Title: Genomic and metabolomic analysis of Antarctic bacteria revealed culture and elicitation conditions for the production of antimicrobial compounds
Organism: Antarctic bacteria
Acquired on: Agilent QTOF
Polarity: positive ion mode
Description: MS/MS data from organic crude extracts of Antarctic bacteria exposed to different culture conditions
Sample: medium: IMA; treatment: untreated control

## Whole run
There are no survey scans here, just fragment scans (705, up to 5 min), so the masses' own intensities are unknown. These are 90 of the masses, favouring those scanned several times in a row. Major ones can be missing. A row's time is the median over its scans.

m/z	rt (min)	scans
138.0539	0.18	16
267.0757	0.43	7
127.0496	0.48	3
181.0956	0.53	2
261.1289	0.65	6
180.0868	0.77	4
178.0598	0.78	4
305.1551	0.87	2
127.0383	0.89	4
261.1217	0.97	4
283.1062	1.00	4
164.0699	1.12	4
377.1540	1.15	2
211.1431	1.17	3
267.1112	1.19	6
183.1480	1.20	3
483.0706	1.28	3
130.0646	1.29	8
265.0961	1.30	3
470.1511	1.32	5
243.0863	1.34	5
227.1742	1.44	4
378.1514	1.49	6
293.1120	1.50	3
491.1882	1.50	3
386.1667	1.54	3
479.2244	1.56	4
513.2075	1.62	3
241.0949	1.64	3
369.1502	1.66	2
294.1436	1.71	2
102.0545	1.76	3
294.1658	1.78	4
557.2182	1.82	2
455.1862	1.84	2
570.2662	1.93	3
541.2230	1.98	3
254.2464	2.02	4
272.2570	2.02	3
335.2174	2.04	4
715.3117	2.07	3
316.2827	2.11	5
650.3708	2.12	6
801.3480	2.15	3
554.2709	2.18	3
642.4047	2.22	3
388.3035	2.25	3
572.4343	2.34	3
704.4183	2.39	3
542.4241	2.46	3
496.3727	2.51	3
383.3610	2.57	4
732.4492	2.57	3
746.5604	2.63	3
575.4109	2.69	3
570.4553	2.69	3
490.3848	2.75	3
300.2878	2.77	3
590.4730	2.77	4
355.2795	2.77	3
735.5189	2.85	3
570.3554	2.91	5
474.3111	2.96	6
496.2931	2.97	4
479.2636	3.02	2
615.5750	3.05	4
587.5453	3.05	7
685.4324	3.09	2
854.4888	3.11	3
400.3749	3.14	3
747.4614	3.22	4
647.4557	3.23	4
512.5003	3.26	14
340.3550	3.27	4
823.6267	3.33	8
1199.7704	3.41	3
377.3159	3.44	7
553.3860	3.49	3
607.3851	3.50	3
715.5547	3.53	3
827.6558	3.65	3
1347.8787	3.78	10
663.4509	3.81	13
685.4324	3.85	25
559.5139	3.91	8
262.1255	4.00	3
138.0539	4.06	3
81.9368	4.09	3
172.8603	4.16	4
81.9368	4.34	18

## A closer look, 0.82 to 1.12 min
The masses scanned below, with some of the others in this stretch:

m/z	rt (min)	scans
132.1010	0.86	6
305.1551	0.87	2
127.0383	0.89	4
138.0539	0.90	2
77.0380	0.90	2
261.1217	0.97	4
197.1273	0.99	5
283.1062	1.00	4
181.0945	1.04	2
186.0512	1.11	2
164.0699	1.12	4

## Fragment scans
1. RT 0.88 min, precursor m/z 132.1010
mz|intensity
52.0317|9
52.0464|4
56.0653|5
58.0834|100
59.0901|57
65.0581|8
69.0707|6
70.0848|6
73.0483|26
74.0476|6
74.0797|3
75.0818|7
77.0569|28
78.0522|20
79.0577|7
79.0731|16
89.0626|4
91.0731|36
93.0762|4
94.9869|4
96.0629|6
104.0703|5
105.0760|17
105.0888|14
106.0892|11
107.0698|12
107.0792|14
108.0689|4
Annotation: Best ion formula, uncertain: C6H14NO2+. A better scan would help confirm this. Much of the strong signal is not assigned to this ion.

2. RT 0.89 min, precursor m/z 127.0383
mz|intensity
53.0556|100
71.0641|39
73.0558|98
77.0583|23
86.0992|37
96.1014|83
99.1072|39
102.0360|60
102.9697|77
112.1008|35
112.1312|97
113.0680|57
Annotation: The ion is C6H7O3+. A better scan would help confirm this.

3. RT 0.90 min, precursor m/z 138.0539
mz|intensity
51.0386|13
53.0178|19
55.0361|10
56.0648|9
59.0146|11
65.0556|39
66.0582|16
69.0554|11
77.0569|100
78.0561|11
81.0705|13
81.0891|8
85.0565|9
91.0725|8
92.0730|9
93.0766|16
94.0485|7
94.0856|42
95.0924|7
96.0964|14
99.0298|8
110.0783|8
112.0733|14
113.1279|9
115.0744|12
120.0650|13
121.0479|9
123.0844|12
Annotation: Best ion formula, uncertain: C7H8NO2+. A better scan would help confirm this. Much of the strong signal is not assigned to this ion.

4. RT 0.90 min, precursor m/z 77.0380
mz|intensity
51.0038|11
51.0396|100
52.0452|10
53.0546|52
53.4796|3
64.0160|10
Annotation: Best ion formula, uncertain: C6H5+. This ion alone may not settle the call. Much of the strong signal is not assigned to this ion.

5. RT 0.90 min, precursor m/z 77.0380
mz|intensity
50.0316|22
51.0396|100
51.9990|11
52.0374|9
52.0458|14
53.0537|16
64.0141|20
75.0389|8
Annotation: Best ion formula, uncertain: C6H5+. This ion alone may not settle the call. Much of the strong signal is not assigned to this ion.

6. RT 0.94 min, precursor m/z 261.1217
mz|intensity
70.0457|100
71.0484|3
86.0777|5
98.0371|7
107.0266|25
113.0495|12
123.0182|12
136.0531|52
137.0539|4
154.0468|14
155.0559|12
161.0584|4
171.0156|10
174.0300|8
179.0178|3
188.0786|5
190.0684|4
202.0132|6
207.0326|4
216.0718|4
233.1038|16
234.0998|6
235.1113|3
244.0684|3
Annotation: The ion is C14H17N2O3+. A better scan would help confirm this.

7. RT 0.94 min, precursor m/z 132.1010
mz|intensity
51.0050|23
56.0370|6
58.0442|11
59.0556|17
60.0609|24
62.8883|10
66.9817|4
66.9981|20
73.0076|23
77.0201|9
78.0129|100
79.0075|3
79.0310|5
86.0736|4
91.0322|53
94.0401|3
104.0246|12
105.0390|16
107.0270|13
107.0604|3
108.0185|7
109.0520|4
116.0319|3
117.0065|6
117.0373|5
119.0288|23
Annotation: Best ion formula, uncertain: C6H14NO2+.

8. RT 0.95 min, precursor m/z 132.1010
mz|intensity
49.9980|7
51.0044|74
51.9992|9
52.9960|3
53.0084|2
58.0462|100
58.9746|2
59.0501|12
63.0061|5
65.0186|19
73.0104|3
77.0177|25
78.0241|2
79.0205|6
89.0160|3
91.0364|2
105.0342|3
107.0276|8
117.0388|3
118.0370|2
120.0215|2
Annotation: Best ion formula, uncertain: C6H14NO2+. A better scan would help confirm this. Much of the strong signal is not assigned to this ion.

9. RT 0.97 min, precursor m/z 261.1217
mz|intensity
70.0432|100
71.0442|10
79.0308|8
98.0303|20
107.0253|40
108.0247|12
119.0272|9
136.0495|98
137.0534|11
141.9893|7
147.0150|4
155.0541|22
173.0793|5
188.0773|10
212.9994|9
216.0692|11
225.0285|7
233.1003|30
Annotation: The ion is C14H17N2O3+. A better scan would help confirm this.

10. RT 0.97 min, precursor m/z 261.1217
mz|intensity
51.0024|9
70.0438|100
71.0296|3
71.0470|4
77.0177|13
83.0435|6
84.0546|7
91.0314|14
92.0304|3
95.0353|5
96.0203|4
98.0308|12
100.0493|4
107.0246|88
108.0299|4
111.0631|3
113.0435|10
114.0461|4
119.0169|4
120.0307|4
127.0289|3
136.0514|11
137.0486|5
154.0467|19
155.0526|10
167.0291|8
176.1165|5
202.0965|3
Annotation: The ion is C14H17N2O3+. A better scan would help confirm this. Much of the strong signal is not assigned to this ion.

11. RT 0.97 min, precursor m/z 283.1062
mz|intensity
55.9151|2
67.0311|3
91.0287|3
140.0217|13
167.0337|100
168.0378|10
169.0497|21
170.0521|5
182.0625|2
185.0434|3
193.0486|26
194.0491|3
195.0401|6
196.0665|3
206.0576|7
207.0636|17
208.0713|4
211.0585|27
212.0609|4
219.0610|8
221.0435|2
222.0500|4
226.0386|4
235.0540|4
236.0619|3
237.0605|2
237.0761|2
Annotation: The ion is C16H15N2O3+. A better scan would help confirm this. Much of the strong signal is not assigned to this ion.

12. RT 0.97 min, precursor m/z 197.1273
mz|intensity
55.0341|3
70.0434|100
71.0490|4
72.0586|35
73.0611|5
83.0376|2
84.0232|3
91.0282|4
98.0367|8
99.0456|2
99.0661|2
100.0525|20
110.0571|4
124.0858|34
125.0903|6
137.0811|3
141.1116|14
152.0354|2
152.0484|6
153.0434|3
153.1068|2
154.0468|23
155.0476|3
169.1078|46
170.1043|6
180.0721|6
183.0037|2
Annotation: The ion is C10H17N2O2+. Much of the strong signal is not assigned to this ion.

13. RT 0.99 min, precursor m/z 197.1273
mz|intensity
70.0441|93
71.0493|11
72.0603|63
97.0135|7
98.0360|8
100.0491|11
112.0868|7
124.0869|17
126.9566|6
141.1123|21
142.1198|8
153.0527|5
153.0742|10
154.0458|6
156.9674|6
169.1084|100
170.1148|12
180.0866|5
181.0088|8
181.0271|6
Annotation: The ion is C10H17N2O2+.

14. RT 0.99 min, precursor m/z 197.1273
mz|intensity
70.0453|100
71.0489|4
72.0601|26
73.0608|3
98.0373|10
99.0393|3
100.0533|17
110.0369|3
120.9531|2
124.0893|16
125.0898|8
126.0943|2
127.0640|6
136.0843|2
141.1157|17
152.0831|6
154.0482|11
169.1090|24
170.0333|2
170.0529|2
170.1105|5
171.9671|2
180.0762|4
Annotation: The ion is C10H17N2O2+. A better scan would help confirm this. Much of the strong signal is not assigned to this ion.

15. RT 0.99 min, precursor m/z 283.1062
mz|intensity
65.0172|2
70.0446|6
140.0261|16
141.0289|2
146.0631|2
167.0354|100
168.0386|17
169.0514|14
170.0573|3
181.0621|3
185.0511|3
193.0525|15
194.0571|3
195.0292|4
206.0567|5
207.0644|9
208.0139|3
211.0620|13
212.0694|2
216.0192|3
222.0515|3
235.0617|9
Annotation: C16H15N2O3+; most likely C16H14N2O3 as [M+H]+. No structure assigned. Class: Harmala alkaloids. A better scan would help confirm this.

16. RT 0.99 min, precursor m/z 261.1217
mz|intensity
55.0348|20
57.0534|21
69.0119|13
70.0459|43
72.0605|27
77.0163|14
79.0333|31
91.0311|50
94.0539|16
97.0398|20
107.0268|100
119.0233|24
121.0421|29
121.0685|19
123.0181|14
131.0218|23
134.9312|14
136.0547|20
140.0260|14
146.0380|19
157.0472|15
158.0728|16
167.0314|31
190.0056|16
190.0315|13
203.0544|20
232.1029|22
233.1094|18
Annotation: The ion is C14H17N2O3+. A better scan would help confirm this. Much of the strong signal is not assigned to this ion.

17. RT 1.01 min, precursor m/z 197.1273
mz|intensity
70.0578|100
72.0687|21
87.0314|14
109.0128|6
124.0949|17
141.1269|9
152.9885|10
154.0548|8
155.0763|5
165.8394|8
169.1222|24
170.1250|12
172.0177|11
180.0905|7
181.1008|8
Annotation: The ion is C10H17N2O2+. A better scan would help confirm this.

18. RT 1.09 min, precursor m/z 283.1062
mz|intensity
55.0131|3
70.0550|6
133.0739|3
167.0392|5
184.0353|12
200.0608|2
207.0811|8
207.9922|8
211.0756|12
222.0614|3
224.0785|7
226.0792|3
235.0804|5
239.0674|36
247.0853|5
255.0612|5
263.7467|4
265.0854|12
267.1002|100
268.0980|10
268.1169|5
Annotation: The ion is C16H15N2O3+. A better scan would help confirm this.

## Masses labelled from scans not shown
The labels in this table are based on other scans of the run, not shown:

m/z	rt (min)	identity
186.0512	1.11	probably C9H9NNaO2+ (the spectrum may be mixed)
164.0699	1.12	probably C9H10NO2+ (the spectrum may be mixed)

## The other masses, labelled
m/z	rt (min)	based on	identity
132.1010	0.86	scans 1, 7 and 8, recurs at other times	tentatively C6H14NO2+ (the spectrum may be mixed) (perhaps background, or a peak's tail)
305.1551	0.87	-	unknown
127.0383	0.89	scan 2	probably C6H7O3+
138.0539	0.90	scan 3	tentatively C7H8NO2+ (the spectrum may be mixed)
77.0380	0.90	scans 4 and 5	tentatively C6H5+ (the spectrum may be mixed)
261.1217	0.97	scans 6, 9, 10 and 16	probably C14H17N2O3+
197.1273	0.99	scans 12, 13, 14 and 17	probably C10H17N2O2+ (the spectrum may be mixed)
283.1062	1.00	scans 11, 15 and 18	probably C16H14N2O3 [M+H]+
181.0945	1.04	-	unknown